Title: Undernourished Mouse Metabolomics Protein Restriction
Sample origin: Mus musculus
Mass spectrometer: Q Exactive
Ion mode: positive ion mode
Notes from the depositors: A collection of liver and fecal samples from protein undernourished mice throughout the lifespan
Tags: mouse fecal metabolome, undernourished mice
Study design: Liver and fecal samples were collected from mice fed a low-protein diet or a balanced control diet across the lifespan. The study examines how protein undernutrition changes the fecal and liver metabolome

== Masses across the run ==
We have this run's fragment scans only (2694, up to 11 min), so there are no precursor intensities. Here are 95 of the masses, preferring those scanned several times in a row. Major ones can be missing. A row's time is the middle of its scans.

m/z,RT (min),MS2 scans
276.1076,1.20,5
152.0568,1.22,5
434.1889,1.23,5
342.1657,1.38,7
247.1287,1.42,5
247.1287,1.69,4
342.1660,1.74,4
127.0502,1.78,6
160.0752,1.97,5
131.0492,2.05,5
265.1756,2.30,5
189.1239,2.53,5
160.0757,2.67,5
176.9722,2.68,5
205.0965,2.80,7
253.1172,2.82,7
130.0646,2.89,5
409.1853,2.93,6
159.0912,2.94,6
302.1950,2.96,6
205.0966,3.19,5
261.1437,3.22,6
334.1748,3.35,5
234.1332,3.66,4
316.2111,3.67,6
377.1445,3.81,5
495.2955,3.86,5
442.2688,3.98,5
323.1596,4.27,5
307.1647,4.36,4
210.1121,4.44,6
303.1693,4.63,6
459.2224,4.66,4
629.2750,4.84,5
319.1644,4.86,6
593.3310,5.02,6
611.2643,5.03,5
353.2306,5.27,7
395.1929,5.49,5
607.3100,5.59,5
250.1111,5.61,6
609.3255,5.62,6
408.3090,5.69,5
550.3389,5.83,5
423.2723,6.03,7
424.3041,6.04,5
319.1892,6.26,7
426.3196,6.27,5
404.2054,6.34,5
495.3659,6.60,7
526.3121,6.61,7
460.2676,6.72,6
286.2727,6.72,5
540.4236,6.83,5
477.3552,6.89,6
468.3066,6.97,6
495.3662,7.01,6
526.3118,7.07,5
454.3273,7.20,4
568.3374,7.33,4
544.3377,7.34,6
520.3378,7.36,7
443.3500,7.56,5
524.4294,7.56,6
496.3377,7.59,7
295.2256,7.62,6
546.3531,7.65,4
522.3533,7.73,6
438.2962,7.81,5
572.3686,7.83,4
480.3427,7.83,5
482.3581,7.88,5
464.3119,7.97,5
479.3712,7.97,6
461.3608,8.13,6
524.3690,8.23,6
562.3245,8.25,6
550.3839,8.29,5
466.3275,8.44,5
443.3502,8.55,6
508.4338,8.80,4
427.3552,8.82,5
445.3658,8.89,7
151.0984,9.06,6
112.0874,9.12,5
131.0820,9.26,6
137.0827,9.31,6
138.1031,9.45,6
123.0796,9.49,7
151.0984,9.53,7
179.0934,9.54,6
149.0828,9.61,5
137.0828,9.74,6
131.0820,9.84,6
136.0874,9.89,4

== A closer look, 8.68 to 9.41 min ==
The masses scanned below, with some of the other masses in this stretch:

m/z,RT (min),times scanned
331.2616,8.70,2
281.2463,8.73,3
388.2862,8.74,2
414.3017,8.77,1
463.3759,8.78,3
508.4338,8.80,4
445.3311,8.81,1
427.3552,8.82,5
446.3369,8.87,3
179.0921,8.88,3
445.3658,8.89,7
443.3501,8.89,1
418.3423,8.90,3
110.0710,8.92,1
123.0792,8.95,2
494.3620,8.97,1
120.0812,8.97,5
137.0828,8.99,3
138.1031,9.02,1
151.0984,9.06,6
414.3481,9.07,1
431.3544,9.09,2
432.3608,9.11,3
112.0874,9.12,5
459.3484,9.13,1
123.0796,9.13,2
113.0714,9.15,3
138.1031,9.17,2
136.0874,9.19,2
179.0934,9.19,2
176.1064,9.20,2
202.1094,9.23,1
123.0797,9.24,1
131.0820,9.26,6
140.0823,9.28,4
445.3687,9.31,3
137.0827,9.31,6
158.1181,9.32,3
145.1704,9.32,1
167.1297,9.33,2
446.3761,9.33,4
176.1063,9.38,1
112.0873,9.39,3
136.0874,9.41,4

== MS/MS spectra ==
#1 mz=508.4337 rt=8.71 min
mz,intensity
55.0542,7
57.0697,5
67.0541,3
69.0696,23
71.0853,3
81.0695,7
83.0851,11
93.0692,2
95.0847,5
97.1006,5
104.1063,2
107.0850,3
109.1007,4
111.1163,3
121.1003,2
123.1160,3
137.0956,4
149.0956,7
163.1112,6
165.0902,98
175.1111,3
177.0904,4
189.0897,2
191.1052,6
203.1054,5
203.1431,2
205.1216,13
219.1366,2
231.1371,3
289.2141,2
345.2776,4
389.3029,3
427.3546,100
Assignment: Ion C31H58NO4+, likely [M+NH4]+ of C31H54O4; structure open. (p = 0.87). Class: Prenol lipids.
Peak assignments:
m/z 427.3546 C29H47O2+
m/z 205.1216 C13H17O2+
m/z 203.1054 C13H15O2+
m/z 191.1052 C12H15O2+
m/z 177.0904 C11H13O2+
m/z 165.0902 C10H13O2+
m/z 163.1112 C11H15O+
m/z 149.0956 C10H13O+
m/z 137.0956 C9H13O+
m/z 109.1007 C8H13+
m/z 97.1006 C7H13+
m/z 95.0847 C7H11+
m/z 83.0851 C6H11+
m/z 81.0695 C6H9+
m/z 69.0696 C5H9+
m/z 57.0697 C4H9+
m/z 55.0542 C4H7+

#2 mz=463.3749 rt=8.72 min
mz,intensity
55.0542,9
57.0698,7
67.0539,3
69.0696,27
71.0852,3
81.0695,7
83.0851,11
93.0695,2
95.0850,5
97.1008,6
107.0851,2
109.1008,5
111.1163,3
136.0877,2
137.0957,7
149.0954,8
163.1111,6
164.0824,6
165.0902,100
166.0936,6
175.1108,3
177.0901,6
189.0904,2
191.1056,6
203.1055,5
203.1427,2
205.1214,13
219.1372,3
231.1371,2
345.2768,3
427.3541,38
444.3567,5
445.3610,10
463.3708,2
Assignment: [M+H]+ of C29H50O4; a weak lead is Cc1c(C)c2c(c(C)c1O)CCC(C)(CCCC(C)CCCC(C)(O)CCCC(C)(C)O)O2 or something close to it. (p = 0.51). Class: Prenol lipids.
Possible structures for C29H50O4 [M+H]+ (probability):
Cc1c(C)c2c(c(C)c1O)CCC(C)(CCCC(C)CCCC(C)(O)CCCC(C)(C)O)O2 0.15
Cc1c(C)c2c(c(C)c1O)CCC(C)(CCCC(C)CC(O)CC(C)CCCC(C)(C)O)O2 0.05
something else 0.80
Peak assignments:
m/z 463.3708 C29H51O4+ precursor
m/z 427.3541 C29H47O2+
m/z 205.1214 C13H17O2+
m/z 203.1055 C13H15O2+
m/z 191.1056 C12H15O2+
m/z 177.0901 C11H13O2+
m/z 165.0902 C10H13O2+
m/z 163.1111 C11H15O+
m/z 149.0954 C10H13O+
m/z 137.0957 C9H13O+
m/z 109.1008 C8H13+
m/z 97.1008 C7H13+
m/z 95.0850 C7H11+
m/z 83.0851 C6H11+
m/z 81.0695 C6H9+
m/z 69.0696 C5H9+
m/z 57.0698 C4H9+
m/z 55.0542 C4H7+

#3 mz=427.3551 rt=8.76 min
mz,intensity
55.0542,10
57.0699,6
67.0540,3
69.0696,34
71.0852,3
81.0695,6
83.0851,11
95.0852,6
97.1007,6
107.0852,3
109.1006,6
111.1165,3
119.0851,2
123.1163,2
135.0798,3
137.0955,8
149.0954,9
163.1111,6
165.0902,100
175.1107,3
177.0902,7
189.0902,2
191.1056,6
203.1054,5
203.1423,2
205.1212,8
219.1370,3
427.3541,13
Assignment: Comes out with scan 2, and the two masses fit one molecule, C29H50O4, as [M+H]+ there and [M+H-2H2O]+ here. So this ion is probably C29H47O2+.
Possible structures for C29H46O2 [M+H]+ (probability):
CC(C)=CCCC(C)=CCCC(C)CCCC1(C)CCc2c(C)c(O)c(C)c(C)c2O1 0.49
something else 0.51
Peak assignments:
m/z 427.3541 C29H47O2+ precursor
m/z 205.1212 C13H17O2+
m/z 203.1054 C13H15O2+
m/z 191.1056 C12H15O2+
m/z 177.0902 C11H13O2+
m/z 165.0902 C10H13O2+
m/z 163.1111 C11H15O+
m/z 149.0954 C10H13O+
m/z 137.0955 C9H13O+
m/z 109.1006 C8H13+
m/z 97.1007 C7H13+
m/z 95.0852 C7H11+
m/z 83.0851 C6H11+
m/z 81.0695 C6H9+
m/z 69.0696 C5H9+
m/z 57.0699 C4H9+
m/z 55.0542 C4H7+

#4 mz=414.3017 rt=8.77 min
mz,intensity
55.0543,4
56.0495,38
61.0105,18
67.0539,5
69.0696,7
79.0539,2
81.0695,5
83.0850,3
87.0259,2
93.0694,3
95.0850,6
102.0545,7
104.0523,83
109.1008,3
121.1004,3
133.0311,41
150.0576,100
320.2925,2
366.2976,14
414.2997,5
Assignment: Probably FA 18:1 amide of methionine, C23H43NO3S, as [M+H]+. (p = 0.78).
Peak assignments:
m/z 414.2997 C23H44NO3S+ precursor
m/z 366.2976 C22H40NO3+
m/z 150.0576 C5H12NO2S+
m/z 133.0311 C5H9O2S+
m/z 104.0523 C4H10NS+
m/z 102.0545 C4H8NO2+
m/z 95.0850 C7H11+
m/z 81.0695 C6H9+
m/z 69.0696 C5H9+
m/z 67.0539 C5H7+
m/z 61.0105 C2H5S+
m/z 56.0495 C3H6N+
m/z 55.0543 C4H7+

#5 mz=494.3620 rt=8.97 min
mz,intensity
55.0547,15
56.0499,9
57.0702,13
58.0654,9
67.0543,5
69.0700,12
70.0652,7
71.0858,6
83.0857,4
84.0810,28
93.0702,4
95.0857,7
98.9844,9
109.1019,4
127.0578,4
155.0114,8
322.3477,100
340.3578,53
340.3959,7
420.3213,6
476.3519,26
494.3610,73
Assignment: The ion is C25H53NO6P+.

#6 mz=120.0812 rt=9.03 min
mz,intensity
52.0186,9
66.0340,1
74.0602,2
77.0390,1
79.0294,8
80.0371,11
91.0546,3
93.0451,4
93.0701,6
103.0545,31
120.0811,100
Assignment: The ion is C8H10N+. (p = 1.00).
Peak assignments:
m/z 120.0811 C8H10N+ precursor
m/z 103.0545 C8H7+
m/z 93.0701 C7H9+
m/z 91.0546 C7H7+
m/z 52.0186 C3H2N+

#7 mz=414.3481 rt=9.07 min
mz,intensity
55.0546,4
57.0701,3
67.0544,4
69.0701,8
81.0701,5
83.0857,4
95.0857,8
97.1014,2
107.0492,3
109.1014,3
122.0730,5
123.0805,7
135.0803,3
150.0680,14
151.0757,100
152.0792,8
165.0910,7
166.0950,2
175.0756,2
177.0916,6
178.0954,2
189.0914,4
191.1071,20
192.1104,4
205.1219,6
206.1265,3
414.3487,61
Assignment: Small ions: 165.0910 C10H13O2+, 151.0757 C9H11O2+, 123.0805 C8H11O+, 95.0857 C7H11+, 69.0701 C5H9+.

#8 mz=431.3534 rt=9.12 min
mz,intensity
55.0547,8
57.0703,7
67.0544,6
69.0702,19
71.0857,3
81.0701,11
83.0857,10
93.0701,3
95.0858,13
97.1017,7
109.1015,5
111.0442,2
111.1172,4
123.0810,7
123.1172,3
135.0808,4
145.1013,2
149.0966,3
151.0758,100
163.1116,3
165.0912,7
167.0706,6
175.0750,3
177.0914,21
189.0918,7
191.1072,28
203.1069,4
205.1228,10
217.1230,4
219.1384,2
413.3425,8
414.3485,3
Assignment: Small ions: 165.0912 C10H13O2+, 97.1017 C7H13+, 95.0858 C7H11+, 83.0857 C6H11+, 81.0701 C6H9+, 69.0702 C5H9+, 67.0544 C5H7+, 57.0703 C4H9+, 55.0547 C4H7+.

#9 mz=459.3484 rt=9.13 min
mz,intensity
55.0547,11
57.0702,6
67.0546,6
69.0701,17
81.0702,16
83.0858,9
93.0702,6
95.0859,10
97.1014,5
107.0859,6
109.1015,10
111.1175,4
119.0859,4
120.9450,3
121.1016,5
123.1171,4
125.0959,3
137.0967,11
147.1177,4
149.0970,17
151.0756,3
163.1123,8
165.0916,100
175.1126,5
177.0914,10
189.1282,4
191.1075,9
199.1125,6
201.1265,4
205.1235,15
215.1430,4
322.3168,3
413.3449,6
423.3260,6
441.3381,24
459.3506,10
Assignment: Ion formula probably C29H47O4+. This scan alone may not settle the call.

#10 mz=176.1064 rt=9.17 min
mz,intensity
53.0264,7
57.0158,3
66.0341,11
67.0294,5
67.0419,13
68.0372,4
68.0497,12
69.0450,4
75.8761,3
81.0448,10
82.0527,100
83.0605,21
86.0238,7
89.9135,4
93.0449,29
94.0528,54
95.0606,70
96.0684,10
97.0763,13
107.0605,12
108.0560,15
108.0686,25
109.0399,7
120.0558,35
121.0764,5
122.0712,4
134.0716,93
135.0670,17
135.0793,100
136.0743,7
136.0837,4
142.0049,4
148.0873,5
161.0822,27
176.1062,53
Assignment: Ion formula probably C11H14NO+. The call may need more than this one scan.

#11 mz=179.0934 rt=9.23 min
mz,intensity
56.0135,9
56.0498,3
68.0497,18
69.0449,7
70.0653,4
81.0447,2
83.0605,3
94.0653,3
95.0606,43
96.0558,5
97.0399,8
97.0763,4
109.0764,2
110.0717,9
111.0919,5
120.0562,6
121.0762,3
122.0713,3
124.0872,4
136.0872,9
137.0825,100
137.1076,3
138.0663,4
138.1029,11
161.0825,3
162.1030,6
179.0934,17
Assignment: Ion C8H11N4O+, likely [M+H]+ of C8H10N4O; structure open.

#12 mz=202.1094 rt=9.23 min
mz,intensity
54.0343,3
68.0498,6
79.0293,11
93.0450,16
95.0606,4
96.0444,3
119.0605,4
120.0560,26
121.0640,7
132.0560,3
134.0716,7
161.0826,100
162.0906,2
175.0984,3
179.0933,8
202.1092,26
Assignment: The ion is C10H12N5+.

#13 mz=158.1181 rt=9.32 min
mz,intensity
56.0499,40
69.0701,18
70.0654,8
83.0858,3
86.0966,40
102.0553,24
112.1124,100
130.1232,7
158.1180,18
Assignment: Ion C8H16NO2+, likely [M+H]+ of C8H15NO2; structure open. (p = 0.87). Class: Carboxylic acids and derivatives.
Possible structures for C8H15NO2 [M+H]+ (probability):
2-(ethenylamino)-4-methylpentanoic acid, C=CNC(CC(C)C)C(=O)O 0.13
2-methyl-4-(2-methylpropyl)-1,3-oxazolidin-5-one, CC(C)CC1NC(C)OC1=O 0.04
something else 0.83
Peak assignments:
m/z 158.1180 C8H16NO2+ precursor
m/z 112.1124 C7H14N+
m/z 102.0553 C4H8NO2+
m/z 86.0966 C5H12N+
m/z 70.0654 C4H8N+
m/z 69.0701 C5H9+
m/z 56.0499 C3H6N+

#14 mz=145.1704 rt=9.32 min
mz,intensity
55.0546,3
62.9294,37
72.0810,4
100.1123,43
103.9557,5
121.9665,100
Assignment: Ion C8H21N2+, likely [M+H]+ of C8H20N2; structure open. Some main peaks are unassigned, so the spectrum may be mixed.

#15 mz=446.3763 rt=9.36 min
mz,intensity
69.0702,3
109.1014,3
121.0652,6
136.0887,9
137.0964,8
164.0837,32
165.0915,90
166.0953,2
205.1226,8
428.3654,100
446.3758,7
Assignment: Precursor loses H2O to 428.3654. Small ions: 137.0964 C9H13O+, 121.0652 C8H9O+.

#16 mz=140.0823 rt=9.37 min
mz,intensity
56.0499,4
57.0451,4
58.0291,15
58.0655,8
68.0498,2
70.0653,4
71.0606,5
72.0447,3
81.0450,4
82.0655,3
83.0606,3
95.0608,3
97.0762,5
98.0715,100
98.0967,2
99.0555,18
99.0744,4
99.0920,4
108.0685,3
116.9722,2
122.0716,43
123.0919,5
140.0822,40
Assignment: Ion C6H10N3O+, likely [M+H]+ of C6H9N3O; structure open. (p = 0.85).
Peak assignments:
m/z 140.0822 C6H10N3O+ precursor
m/z 122.0716 C6H8N3+
m/z 99.0555 C4H7N2O+
m/z 98.0715 C4H8N3+
m/z 97.0762 C5H9N2+
m/z 71.0606 C3H7N2+
m/z 58.0655 C3H8N+
m/z 58.0291 C2H4NO+
m/z 56.0499 C3H6N+

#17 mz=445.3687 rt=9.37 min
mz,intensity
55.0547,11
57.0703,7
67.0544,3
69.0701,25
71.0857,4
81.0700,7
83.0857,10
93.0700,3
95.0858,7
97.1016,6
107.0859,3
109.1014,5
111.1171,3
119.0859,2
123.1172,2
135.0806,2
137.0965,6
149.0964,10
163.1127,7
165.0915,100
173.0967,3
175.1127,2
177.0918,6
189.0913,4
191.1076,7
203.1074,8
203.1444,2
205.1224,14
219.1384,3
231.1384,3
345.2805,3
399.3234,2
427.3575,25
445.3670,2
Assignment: Ion C29H49O3+, likely [M+H]+ of C29H48O3; structure open.

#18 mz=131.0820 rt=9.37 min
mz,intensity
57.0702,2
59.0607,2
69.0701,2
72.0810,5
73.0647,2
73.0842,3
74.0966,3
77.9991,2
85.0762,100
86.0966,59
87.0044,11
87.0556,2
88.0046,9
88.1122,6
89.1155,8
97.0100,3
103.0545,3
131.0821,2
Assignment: Ion formula probably C5H11N2O2+. (p = 0.71). Class: Carboxylic acids and derivatives.
Possible structures for C5H10N2O2 [M+H]+ (probability):
O=C(O)C1CCCNN1 0.18
piperazine-2-carboxylic acid, O=C(O)C1CNCCN1 0.08
1-amino-l-proline, NN1CCCC1C(=O)O 0.05
something else 0.69
Peak assignments:
m/z 131.0821 C5H11N2O2+ precursor
m/z 85.0762 C4H9N2+
m/z 72.0810 C4H10N+

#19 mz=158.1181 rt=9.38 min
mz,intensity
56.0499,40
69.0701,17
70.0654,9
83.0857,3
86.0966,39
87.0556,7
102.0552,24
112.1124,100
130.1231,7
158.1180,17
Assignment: Ion C8H16NO2+, likely [M+H]+ of C8H15NO2; structure open. (p = 0.88). Class: Carboxylic acids and derivatives.
Possible structures for C8H15NO2 [M+H]+ (probability):
2-(ethenylamino)-4-methylpentanoic acid, C=CNC(CC(C)C)C(=O)O 0.13
2-methyl-4-(2-methylpropyl)-1,3-oxazolidin-5-one, CC(C)CC1NC(C)OC1=O 0.04
something else 0.83
Peak assignments:
m/z 158.1180 C8H16NO2+ precursor
m/z 130.1231 C7H16NO+
m/z 112.1124 C7H14N+
m/z 102.0552 C4H8NO2+
m/z 86.0966 C5H12N+
m/z 70.0654 C4H8N+
m/z 69.0701 C5H9+
m/z 56.0499 C3H6N+

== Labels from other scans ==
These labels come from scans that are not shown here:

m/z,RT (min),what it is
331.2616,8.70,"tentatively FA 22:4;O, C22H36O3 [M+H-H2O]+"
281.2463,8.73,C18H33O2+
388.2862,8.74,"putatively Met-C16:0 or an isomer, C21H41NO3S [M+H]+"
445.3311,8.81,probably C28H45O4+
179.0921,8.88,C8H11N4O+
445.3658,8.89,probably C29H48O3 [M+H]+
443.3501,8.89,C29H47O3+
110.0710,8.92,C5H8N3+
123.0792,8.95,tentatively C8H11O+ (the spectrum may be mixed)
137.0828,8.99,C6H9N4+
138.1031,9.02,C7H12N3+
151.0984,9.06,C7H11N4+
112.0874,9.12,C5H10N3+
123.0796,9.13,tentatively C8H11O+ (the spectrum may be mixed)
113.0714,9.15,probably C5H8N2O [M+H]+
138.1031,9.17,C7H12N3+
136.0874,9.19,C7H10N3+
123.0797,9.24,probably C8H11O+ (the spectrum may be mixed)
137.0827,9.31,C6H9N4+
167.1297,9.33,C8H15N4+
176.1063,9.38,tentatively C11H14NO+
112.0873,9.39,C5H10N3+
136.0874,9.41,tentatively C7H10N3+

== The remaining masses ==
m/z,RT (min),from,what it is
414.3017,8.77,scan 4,"likely FA 18:1 amide of methionine, C23H43NO3S [M+H]+"
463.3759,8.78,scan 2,"tentatively Cc1c(C)c2c(c(C)c1O)CCC(C)(CCCC(C)CCCC(C)(O)CCCC(C)(C)O)O2 or an isomer, C29H50O4 [M+H]+"
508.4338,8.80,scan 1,probably C31H54O4 [M+NH4]+
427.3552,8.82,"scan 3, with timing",probably [M+H-2H2O]+ of the molecule that gives 463.3759 (C29H50O4)
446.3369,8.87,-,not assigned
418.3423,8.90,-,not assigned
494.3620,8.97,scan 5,probably C25H53NO6P+
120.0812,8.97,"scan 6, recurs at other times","C8H10N+ (perhaps background, or a peak's tail)"
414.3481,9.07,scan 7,not assigned
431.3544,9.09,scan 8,not assigned
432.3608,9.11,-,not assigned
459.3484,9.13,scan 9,tentatively C29H47O4+
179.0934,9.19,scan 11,probably C8H10N4O [M+H]+
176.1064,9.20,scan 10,tentatively C11H14NO+
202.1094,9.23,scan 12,probably C10H12N5+
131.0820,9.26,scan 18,tentatively C5H11N2O2+
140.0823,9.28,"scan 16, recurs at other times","probably C6H9N3O [M+H]+ (perhaps background, or a peak's tail)"
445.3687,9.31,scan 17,probably C29H48O3 [M+H]+
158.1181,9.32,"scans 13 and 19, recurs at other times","probably C8H15NO2 [M+H]+ (perhaps background, or a peak's tail)"
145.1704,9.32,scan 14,probably C8H20N2 [M+H]+ (the spectrum may be mixed)
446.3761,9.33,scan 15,not assigned

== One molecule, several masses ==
- At 8.78 min, 2 masses probably come from one molecule, tentatively Cc1c(C)c2c(c(C)c1O)CCC(C)(CCCC(C)CCCC(C)(O)CCCC(C)(C)O)O2 or an isomer (C29H50O4): 463.3759 [M+H]+ and 427.3552 [M+H-2H2O]+.